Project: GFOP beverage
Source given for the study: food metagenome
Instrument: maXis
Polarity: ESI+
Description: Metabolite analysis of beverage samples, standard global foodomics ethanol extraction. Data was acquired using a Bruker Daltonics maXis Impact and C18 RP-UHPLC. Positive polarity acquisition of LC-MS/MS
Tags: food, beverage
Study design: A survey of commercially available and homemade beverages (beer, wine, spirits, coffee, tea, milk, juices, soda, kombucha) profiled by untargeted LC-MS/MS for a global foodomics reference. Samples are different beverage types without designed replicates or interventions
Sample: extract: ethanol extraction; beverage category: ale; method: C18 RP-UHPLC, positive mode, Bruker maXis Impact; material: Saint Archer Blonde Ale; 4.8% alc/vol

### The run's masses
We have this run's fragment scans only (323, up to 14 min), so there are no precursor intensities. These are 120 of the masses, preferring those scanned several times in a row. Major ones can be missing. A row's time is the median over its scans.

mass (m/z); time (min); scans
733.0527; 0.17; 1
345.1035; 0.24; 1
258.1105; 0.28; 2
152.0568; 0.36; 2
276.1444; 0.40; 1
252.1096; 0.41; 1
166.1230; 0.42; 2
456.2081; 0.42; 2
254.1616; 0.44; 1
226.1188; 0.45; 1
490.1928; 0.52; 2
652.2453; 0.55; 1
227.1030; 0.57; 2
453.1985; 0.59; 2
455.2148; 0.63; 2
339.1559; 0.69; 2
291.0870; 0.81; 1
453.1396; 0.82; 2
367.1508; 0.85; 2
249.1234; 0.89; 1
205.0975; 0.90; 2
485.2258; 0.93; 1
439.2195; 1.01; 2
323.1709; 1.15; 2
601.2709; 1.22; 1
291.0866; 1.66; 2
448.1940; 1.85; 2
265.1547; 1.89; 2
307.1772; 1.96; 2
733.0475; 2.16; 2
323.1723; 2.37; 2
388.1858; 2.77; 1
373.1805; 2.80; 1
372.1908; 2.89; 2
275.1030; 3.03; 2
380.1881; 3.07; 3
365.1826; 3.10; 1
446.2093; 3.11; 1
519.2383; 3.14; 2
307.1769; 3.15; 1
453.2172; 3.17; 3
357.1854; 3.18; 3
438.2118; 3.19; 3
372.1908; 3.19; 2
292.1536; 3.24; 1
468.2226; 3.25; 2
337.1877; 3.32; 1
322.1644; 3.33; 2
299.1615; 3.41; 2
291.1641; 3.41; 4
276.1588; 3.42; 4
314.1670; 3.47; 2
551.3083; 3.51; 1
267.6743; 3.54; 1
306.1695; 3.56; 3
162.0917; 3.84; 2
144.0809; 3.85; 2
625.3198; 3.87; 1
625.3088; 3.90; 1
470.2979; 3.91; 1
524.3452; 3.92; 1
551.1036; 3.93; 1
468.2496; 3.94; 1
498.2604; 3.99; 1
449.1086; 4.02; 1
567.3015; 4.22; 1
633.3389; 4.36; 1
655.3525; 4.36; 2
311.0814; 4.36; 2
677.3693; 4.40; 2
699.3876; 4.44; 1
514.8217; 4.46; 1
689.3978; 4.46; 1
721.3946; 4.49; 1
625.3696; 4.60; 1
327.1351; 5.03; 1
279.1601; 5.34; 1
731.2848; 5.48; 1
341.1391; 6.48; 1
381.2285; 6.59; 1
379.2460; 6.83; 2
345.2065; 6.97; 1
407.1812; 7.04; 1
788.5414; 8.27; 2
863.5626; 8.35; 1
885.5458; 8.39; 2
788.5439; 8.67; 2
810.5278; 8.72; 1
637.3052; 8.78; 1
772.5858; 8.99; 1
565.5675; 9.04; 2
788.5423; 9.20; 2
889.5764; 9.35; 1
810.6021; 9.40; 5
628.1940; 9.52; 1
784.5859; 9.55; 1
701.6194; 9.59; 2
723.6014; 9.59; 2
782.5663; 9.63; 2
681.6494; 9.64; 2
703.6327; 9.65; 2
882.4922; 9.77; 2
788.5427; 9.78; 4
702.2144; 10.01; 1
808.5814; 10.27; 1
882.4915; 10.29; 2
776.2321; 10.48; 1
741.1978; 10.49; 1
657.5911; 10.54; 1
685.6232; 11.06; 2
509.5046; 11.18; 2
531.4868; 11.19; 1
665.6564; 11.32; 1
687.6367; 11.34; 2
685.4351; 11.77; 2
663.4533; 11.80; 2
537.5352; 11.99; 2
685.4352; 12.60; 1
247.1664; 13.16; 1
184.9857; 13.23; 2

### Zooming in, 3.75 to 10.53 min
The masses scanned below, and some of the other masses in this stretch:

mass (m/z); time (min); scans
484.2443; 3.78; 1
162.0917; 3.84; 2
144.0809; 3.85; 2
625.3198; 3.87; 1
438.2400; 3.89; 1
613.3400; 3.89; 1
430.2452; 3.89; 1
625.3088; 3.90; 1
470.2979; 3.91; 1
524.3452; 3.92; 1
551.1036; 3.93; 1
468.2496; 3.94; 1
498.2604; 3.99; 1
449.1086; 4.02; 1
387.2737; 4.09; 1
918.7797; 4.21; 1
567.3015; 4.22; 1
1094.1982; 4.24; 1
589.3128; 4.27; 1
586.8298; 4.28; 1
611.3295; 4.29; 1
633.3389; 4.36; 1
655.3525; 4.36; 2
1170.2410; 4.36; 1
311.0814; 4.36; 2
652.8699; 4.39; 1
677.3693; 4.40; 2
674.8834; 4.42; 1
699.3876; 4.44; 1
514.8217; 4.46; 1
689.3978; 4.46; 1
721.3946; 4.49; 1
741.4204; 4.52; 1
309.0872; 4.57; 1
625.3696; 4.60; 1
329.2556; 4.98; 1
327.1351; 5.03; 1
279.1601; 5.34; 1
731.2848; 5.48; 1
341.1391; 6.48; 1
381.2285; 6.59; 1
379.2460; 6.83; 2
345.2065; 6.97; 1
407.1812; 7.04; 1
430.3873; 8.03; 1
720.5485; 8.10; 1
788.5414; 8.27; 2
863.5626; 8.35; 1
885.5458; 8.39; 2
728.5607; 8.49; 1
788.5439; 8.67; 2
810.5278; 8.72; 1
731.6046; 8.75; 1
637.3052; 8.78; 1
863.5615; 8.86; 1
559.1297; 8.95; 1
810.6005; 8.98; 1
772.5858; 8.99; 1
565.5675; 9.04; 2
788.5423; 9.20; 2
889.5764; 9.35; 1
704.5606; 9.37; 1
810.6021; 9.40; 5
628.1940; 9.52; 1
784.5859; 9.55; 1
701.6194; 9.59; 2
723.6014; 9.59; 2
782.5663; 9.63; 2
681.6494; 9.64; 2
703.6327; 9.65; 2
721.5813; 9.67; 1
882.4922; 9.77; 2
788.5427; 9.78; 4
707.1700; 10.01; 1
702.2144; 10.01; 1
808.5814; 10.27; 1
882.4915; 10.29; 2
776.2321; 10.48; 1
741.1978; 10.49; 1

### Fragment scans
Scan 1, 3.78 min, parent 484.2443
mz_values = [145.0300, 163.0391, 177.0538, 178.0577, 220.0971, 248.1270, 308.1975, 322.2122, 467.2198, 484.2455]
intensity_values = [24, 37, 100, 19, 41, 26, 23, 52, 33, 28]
Ion formula C26H34N3O6+; adduct and structure open.

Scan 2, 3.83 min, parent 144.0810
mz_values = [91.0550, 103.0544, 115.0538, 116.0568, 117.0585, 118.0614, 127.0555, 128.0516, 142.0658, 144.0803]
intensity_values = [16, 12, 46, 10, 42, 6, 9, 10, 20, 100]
Ion formula C10H10N+; adduct and structure open. Likely class: Indoles and derivatives.

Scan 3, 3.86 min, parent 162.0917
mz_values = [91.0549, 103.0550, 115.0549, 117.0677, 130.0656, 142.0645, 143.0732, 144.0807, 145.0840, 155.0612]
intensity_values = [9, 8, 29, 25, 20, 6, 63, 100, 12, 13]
[M+H]+ of C10H11NO, probably Indole-3-ethanol, OCCc1c[nH]c2ccccc12. Likely class: Indoles and derivatives.
Chance of each structure for C10H11NO [M+H]+: 0.77 Indole-3-ethanol, OCCc1c[nH]c2ccccc12 | 0.23 something else

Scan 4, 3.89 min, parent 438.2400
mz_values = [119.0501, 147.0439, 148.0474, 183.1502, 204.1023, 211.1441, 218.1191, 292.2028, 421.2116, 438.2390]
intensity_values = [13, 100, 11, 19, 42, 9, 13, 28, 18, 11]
Ion formula C25H32N3O4+; adduct and structure open.

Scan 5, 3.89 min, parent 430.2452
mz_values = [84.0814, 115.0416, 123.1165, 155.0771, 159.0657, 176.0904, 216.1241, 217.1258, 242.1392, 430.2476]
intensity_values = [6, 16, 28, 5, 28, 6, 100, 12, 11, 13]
[M+H]+ of C21H35NO8, probably COC(=O)CCC(=O)OCCN1C(C)(C)CC(OC(=O)CCC(=O)OC)CC1(C)C. Likely class: Carboxylic acids and derivatives.
Chance of each structure for C21H35NO8 [M+H]+: 0.78 COC(=O)CCC(=O)OCCN1C(C)(C)CC(OC(=O)CCC(=O)OC)CC1(C)C | 0.22 something else

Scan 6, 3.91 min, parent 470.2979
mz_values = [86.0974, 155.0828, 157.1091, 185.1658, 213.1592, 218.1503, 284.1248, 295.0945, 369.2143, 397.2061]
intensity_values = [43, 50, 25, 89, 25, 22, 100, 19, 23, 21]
Best ion formula, uncertain: C22H40N5O6+. The call may need more than this one scan.

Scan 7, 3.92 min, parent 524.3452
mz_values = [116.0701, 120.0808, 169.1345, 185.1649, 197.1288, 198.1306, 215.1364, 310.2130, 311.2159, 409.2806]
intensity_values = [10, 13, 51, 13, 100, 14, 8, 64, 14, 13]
C26H46N5O6+; most likely C26H45N5O6 as [M+H]+. No structure assigned. Likely class: Polypeptides.
Chance of each structure for C26H45N5O6 [M+H]+: 0.45 CC(C)CC(NC(=O)C(N)C(C)C)C(=O)N1CCCC1C(=O)NC(C(=O)N1CCCC1C(=O)O)C(C)C | 0.05 CCC(C)C(NC(=O)C(N)C(C)C)C(=O)N1CCCC1C(=O)NC(C(=O)N1CCCC1C(=O)O)C(C)C (in silico) | 0.50 something else

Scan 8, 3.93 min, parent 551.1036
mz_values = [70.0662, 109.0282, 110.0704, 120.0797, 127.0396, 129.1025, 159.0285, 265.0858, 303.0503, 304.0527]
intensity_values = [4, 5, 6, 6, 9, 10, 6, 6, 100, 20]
Neutral formula C24H22O15 ([M+H]+); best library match Quercetin 3-O-malonylglucoside, SMILES O=C(O)CC(=O)OCC1OC(Oc2c(-c3ccc(O)c(O)c3)oc3cc(O)cc(O)c3c2=O)C(O)C(O)C1O. Isomers are not excluded. Compound class: Flavonoids.

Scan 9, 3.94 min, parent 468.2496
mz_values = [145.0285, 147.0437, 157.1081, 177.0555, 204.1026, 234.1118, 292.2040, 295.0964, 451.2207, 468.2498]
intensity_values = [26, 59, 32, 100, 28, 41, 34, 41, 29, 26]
[M+H]+ of C26H33N3O5; a weak lead is COc1cc(C=CC(=O)NCCCCNCCCNC(=O)C=Cc2ccc(O)cc2)ccc1O or something close to it.
Chance of each structure for C26H33N3O5 [M+H]+: 0.04 COc1cc(C=CC(=O)NCCCCNCCCNC(=O)C=Cc2ccc(O)cc2)ccc1O | 0.04 COc1cc(C=CC(=O)NCCCN(CCCCN)C(=O)C=Cc2ccc(O)cc2)ccc1O | 0.03 COc1cc(C=CC(=O)NCCCNCCCCNC(=O)C=Cc2ccc(O)cc2)ccc1O | 0.03 COc1cc(C=CC(=O)N(CCCCN)CCCNC(=O)C=Cc2ccc(O)cc2)ccc1O | 0.86 something else

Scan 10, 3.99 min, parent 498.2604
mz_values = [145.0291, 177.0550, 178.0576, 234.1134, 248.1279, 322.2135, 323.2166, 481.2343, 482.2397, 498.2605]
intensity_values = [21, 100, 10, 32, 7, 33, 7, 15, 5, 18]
Ion formula C27H36N3O6+; adduct and structure open. Likely class: Phenols.

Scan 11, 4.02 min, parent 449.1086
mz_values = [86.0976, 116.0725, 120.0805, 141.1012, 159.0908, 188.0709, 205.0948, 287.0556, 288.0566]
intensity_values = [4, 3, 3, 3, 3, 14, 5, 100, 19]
Ion formula C21H21O11+; adduct and structure open. Likely class: Flavonoids.

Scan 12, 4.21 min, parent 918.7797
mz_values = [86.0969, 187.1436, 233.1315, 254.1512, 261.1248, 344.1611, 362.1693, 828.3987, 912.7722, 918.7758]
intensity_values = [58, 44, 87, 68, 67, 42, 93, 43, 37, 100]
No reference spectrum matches. No formula scored well. Low-mass fragments fit 86.0969 C5H12N+. Possible markers: 86.0969 (leucine or isoleucine immonium).

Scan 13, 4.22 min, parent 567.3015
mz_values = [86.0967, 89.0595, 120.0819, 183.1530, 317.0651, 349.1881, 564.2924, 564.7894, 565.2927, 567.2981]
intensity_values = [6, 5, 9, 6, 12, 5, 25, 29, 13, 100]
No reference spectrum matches. No formula scored well. Low-mass fragments fit 89.0595 C4H9O2+, 86.0967 C5H12N+. Possible markers: 89.0595 (polyethylene glycol unit), 86.0967 (leucine or isoleucine immonium).

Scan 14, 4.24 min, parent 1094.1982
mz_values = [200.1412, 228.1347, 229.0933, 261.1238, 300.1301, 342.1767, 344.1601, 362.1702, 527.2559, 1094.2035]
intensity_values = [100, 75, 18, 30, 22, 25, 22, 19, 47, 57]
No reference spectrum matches. No formula scored well.

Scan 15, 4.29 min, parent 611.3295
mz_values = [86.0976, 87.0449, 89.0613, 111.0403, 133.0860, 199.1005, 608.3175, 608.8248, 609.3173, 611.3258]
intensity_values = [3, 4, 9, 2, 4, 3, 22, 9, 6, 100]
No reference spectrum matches. No formula scored well. Low-mass fragments fit 133.0860 C6H13O3+. Possible markers: 133.0860 (polyethylene glycol unit).

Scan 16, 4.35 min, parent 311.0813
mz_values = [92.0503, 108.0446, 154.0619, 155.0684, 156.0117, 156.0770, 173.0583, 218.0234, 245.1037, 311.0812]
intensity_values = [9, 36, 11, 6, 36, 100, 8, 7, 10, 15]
Ion formula C12H15N4O4S+; adduct and structure open. Likely class: Benzene and substituted derivatives.

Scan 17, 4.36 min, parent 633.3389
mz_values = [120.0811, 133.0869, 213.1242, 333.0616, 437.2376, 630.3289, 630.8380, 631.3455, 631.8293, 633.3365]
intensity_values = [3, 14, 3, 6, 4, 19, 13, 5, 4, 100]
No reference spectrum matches. No formula scored well. Low-mass fragments fit 120.0811 C8H10N+. Possible markers: 120.0811 (phenylalanine immonium).

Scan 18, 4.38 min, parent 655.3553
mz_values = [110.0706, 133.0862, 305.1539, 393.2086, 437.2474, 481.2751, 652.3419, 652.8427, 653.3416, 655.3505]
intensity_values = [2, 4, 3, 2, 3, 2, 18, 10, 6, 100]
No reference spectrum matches. No formula scored well. Low-mass fragments fit 133.0862 C6H13O3+. Possible markers: 133.0862 (polyethylene glycol unit).

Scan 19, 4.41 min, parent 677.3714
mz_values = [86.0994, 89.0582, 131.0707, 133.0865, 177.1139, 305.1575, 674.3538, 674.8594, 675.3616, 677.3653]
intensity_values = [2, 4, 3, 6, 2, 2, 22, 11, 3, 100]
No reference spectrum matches. No formula scored well. Low-mass fragments fit 133.0865 C6H13O3+, 131.0707 C6H11O3+. Possible markers: 133.0865 (polyethylene glycol unit).

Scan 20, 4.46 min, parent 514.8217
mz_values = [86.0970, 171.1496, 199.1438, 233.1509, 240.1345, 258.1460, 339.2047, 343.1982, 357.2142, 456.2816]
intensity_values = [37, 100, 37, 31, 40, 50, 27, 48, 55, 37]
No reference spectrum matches. No formula scored well. Low-mass fragments fit 171.1496 C9H19N2O+, 86.0970 C5H12N+. Possible markers: 86.0970 (leucine or isoleucine immonium).

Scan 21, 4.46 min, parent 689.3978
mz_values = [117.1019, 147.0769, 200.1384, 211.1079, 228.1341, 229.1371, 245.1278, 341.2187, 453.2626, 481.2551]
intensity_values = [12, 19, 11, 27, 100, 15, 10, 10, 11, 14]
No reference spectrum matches. No formula scored well. Low-mass fragments fit 147.0769 C5H11N2O3+, 117.1019 C5H13N2O+.

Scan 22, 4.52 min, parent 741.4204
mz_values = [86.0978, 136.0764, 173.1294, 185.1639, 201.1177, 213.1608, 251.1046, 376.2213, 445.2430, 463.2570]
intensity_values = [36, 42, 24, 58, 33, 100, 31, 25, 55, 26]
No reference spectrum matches. No formula scored well. Low-mass fragments fit 136.0764 C8H10NO+. Possible markers: 136.0764 (tyrosine immonium).

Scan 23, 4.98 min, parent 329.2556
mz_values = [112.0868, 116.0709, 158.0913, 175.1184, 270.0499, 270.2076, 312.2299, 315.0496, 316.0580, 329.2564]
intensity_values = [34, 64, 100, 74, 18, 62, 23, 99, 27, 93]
C16H33N4O3+; most likely C16H32N4O3 as [M+H]+. No structure assigned.

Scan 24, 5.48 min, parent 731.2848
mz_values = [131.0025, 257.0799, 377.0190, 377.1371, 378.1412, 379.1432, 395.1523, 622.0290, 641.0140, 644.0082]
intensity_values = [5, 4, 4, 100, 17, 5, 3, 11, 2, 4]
Ion formula C42H44NaO10+; adduct and structure open.

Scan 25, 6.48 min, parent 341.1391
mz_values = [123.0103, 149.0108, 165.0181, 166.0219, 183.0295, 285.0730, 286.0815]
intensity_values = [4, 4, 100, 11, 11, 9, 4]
6-Prenylnaringenin, C20H20O5, [M+H]+, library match (level 2). SMILES CC(C)=CCc1c(O)cc2c(c1O)C(=O)CC(c1ccc(O)cc1)O2 Alternative with the same formula: 8-Prenylnaringenin (CC(C)=CCc1c(O)cc(O)c2c1OC(c1ccc(O)cc1)CC2=O). Compound class: Phenylpropanoids and polyketides / Flavonoids.

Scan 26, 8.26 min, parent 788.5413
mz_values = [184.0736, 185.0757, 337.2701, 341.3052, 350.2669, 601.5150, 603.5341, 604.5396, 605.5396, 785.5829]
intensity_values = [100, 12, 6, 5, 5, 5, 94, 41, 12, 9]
PS 36:2, C42H78NO10P, [M+H]+; phosphatidylserine by its class-specific fragments. Only the total of carbons and double bonds is known.

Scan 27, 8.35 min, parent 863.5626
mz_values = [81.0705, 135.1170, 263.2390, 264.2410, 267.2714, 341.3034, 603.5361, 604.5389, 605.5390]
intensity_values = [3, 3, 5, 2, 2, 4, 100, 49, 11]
C45H84O13P+; most likely C45H83O13P as [M+H]+. No structure assigned. Likely class: Glycerophospholipids.

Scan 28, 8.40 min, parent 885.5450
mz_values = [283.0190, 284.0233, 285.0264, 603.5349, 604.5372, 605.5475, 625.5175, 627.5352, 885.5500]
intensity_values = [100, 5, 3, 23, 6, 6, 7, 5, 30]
Appears at about the same time as scan 27, and the two masses fit one molecule, C45H83O13P, as [M+H]+ there and [M+Na]+ here. The ion is then C45H83NaO13P+.

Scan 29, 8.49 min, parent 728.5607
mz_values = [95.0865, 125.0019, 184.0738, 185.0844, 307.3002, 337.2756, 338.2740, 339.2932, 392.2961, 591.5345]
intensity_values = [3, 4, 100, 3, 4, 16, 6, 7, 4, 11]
Ion formula C41H79NO7P+; adduct and structure open. Likely class: Glycerophospholipids.

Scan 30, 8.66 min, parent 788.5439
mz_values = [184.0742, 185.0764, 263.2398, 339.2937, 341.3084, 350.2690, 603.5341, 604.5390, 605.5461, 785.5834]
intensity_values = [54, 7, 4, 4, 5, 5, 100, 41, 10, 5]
[M+H]+ of PS 36:2, C42H78NO10P (rule-based lipid annotation). Sum composition; the individual chains are not resolved.

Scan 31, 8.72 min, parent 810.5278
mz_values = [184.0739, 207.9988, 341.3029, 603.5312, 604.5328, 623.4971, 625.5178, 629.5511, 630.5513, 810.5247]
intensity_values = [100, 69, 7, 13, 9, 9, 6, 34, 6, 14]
Appears at about the same time as scan 30, and the two masses fit one molecule, C42H78NO10P, as [M+H]+ there and [M+Na]+ here. That would make the ion C42H78NNaO10P+.

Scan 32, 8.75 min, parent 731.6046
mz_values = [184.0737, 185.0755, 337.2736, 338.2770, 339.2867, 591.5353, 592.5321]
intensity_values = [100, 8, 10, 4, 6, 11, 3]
SM 36:1;O2, C41H83N2O6P, [M+H]+; sphingomyelin by its class-specific fragments. Sum composition; the individual chains are not resolved.

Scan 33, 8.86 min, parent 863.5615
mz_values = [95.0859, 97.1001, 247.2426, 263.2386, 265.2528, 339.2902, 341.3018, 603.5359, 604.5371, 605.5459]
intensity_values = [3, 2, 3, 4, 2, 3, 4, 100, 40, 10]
C45H84O13P+; most likely C45H83O13P as [M+H]+. No structure assigned. Likely class: Glycerophospholipids.

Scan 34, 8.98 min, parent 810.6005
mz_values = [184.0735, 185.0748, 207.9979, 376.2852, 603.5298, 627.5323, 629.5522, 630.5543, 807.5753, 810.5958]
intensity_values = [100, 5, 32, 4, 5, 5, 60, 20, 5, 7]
Lipid: PC 38:4 (C46H84NO8P, [M+H]+).

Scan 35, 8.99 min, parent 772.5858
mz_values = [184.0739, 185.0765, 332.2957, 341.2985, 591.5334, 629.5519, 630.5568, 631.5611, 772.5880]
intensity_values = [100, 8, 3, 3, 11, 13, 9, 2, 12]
Ion formula C43H83NO8P+; adduct and structure open. Likely class: Glycerophospholipids.

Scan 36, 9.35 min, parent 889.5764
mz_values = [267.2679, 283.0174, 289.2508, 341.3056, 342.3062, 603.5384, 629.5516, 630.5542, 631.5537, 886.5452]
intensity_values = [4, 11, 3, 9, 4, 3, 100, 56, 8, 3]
Tentatively the lipid PI 38:3 (C47H85O13P, [M+H]+).

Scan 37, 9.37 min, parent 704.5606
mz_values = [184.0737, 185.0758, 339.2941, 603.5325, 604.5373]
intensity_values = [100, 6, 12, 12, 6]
Level 3: PC O-31:1 | C39H78NO7P | [M+H]+. Sum composition; the individual chains are not resolved.

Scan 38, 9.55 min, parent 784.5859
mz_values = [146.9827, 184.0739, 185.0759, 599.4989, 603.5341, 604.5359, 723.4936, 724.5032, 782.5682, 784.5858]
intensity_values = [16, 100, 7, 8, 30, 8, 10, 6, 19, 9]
C44H83NO8P+; most likely C44H82NO8P as [M+H]+. No structure assigned. Likely class: Glycerophospholipids.

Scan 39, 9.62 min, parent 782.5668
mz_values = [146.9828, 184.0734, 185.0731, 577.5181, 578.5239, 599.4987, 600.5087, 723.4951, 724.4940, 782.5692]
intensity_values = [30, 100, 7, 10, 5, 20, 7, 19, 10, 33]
Ion formula C42H82NNaO8P+; adduct and structure open. Likely class: Glycerophospholipids.

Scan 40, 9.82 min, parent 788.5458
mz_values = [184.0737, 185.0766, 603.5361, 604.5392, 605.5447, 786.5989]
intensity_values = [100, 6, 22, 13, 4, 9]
C42H79NO10P+; most likely C42H78NO10P as [M+H]+. No structure assigned. Likely class: Glycerophospholipids.

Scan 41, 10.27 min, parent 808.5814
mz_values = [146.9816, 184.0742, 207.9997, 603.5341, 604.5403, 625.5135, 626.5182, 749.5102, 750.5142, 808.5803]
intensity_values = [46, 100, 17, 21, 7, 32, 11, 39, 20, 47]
Best ion formula, uncertain: C44H84NNaO8P+. This ion alone may not settle the call.

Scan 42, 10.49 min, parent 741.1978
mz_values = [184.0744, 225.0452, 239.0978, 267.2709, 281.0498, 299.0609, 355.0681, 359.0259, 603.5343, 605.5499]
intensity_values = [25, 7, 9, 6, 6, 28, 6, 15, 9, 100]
Reads as siloxane background ion. This scan alone may not settle the call.

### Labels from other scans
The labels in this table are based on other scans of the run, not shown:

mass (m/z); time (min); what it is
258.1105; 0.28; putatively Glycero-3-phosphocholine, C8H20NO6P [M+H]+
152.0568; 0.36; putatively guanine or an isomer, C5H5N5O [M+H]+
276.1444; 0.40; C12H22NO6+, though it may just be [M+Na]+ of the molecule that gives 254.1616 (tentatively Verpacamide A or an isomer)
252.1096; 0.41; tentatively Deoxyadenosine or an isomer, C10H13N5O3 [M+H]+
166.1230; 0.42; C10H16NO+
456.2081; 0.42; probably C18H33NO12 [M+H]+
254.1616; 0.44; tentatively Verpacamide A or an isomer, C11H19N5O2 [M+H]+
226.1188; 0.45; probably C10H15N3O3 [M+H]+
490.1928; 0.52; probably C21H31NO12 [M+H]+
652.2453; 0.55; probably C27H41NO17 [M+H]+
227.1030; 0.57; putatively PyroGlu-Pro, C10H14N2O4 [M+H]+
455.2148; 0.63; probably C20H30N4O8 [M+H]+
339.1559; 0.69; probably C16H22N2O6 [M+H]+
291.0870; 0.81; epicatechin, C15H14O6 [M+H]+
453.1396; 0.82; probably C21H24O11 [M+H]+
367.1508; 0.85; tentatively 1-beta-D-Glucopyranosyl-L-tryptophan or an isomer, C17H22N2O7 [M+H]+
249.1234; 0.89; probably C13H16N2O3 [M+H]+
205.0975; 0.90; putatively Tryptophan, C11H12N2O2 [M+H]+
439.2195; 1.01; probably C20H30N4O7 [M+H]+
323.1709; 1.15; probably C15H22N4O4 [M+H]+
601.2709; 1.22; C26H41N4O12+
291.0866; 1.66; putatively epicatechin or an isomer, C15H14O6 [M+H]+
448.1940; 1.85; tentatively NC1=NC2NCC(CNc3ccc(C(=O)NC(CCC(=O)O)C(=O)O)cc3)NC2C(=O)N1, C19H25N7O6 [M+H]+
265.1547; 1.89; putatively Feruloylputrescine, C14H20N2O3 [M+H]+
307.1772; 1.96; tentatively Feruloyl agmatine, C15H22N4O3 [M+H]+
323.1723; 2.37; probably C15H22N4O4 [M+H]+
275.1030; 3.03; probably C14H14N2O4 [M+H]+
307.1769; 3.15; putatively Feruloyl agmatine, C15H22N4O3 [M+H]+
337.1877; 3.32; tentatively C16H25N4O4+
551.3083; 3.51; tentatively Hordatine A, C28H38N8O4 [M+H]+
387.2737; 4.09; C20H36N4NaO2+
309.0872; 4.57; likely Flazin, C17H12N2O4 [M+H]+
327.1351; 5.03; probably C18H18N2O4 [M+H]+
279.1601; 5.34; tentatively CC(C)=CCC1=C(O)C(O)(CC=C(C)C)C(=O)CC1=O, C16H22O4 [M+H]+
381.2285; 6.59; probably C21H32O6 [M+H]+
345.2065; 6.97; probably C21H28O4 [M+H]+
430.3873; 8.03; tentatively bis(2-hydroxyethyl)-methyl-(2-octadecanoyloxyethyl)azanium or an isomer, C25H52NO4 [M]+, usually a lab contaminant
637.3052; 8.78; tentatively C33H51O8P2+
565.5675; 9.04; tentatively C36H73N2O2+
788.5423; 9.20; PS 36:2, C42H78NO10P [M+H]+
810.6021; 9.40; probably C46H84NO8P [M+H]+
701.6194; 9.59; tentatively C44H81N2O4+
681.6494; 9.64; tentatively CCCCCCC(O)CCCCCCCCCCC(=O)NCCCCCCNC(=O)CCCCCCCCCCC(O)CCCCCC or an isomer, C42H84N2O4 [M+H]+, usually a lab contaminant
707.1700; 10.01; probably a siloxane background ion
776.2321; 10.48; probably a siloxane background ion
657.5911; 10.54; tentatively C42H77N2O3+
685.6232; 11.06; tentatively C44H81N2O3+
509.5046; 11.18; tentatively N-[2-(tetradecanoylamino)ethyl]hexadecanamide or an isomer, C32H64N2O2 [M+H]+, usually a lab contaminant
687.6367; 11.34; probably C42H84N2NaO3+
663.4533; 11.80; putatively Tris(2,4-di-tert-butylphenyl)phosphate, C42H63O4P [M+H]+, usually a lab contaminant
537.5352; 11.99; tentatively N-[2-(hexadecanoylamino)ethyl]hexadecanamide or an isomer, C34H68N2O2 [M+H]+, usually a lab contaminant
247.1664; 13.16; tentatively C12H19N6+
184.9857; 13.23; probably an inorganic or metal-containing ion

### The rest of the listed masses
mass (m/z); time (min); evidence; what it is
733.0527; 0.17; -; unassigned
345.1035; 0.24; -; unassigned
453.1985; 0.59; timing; probably [2M+H]+ of the molecule that gives 227.1030 (putatively PyroGlu-Pro)
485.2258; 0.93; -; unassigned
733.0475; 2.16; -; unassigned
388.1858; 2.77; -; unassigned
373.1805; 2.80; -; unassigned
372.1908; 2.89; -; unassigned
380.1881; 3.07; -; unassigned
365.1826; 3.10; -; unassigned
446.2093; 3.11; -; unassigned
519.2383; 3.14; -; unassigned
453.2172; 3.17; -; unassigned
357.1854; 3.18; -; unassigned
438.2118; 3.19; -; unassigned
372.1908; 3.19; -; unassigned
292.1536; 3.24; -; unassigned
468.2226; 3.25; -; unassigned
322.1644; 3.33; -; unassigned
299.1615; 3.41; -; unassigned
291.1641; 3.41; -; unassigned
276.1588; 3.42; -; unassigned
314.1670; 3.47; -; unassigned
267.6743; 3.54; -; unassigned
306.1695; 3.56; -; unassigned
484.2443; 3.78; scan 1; C26H34N3O6+
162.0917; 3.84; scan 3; likely Indole-3-ethanol, C10H11NO [M+H]+
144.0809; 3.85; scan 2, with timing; probably [M+H-H2O]+ of the molecule that gives 162.0917 (likely Indole-3-ethanol)
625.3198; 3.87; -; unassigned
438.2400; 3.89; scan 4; C25H32N3O4+
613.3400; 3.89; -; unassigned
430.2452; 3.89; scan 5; likely COC(=O)CCC(=O)OCCN1C(C)(C)CC(OC(=O)CCC(=O)OC)CC1(C)C, C21H35NO8 [M+H]+, usually a lab contaminant
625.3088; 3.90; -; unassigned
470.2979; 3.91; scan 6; tentatively C22H40N5O6+
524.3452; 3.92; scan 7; probably C26H45N5O6 [M+H]+
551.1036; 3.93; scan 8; putatively Quercetin 3-O-malonylglucoside or an isomer, C24H22O15 [M+H]+
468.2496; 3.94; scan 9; tentatively COc1cc(C=CC(=O)NCCCCNCCCNC(=O)C=Cc2ccc(O)cc2)ccc1O or an isomer, C26H33N3O5 [M+H]+
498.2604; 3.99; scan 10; C27H36N3O6+
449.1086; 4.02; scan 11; C21H21O11+
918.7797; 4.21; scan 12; unassigned
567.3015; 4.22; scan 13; unassigned
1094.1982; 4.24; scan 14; unassigned
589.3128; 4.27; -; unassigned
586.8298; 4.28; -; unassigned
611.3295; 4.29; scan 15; unassigned
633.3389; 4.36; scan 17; unassigned
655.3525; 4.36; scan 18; unassigned
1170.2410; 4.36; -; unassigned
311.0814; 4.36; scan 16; C12H15N4O4S+
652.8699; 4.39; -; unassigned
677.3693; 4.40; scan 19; unassigned
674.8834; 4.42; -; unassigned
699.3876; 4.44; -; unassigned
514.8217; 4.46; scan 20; unassigned
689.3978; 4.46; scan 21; unassigned
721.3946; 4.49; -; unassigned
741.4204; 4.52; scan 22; unassigned
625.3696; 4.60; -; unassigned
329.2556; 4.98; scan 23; probably C16H32N4O3 [M+H]+
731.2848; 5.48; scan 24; C42H44NaO10+
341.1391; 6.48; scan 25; putatively 6-Prenylnaringenin or an isomer, C20H20O5 [M+H]+
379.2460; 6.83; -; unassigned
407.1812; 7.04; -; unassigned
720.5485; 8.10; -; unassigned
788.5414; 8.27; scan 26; PS 36:2, C42H78NO10P [M+H]+
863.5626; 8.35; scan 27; probably C45H83O13P [M+H]+
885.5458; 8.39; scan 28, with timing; probably [M+Na]+ of the molecule that gives 863.5626 (C45H83O13P)
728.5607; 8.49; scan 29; C41H79NO7P+
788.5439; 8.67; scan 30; PS 36:2, C42H78NO10P [M+H]+
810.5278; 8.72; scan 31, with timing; probably [M+Na]+ of the molecule that gives 788.5439 (PS 36:2)
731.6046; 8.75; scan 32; SM 36:1;O2, C41H83N2O6P [M+H]+
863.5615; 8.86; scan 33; probably C45H83O13P [M+H]+
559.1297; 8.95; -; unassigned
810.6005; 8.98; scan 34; PC 38:4, C46H84NO8P [M+H]+
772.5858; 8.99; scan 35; C43H83NO8P+
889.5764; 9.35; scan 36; tentatively PI 38:3, C47H85O13P [M+H]+
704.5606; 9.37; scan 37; PC O-31:1, C39H78NO7P [M+H]+
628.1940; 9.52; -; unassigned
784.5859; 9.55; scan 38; probably C44H82NO8P [M+H]+
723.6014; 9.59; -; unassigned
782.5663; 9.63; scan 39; C42H82NNaO8P+
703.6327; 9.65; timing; probably [M+Na]+ of the molecule that gives 681.6494 (C42H84N2O4), usually a lab contaminant
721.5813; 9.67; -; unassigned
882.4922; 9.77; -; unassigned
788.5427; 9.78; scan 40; probably C42H78NO10P [M+H]+
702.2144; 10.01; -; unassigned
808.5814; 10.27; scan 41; tentatively C44H84NNaO8P+
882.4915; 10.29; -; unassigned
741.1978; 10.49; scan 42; probably a siloxane background ion
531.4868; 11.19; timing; probably [M+Na]+ of the molecule that gives 509.5046 (C32H64N2O2), usually a lab contaminant
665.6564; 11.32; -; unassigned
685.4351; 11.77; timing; probably [M+Na]+ of the molecule that gives 663.4533 (putatively Tris(2,4-di-tert-butylphenyl)phosphate), usually a lab contaminant
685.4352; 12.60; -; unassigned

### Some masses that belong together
- At 0.57 min, 2 masses probably come from one molecule, putatively PyroGlu-Pro (C10H14N2O4): 227.1030 [M+H]+ and 453.1985 [2M+H]+.
- At 3.84 min, 2 masses probably come from one molecule, likely Indole-3-ethanol (C10H11NO): 162.0917 [M+H]+ and 144.0809 [M+H-H2O]+.
- At 8.35 min, 2 masses probably come from one molecule, C45H83O13P: 863.5626 [M+H]+ and 885.5458 [M+Na]+.
- At 8.67 min, 2 masses probably come from one molecule, PS 36:2 (C42H78NO10P): 788.5439 [M+H]+ and 810.5278 [M+Na]+.
- At 9.64 min, 2 masses probably come from one molecule, tentatively CCCCCCC(O)CCCCCCCCCCC(=O)NCCCCCCNC(=O)CCCCCCCCCCC(O)CCCCCC or an isomer (C42H84N2O4), usually a lab contaminant: 681.6494 [M+H]+ and 703.6327 [M+Na]+.
- At 11.18 min, 2 masses probably come from one molecule, tentatively N-[2-(tetradecanoylamino)ethyl]hexadecanamide or an isomer (C32H64N2O2), usually a lab contaminant: 509.5046 [M+H]+ and 531.4868 [M+Na]+.
- At 11.80 min, 2 masses probably come from one molecule, putatively Tris(2,4-di-tert-butylphenyl)phosphate (C42H63O4P), usually a lab contaminant: 663.4533 [M+H]+ and 685.4351 [M+Na]+.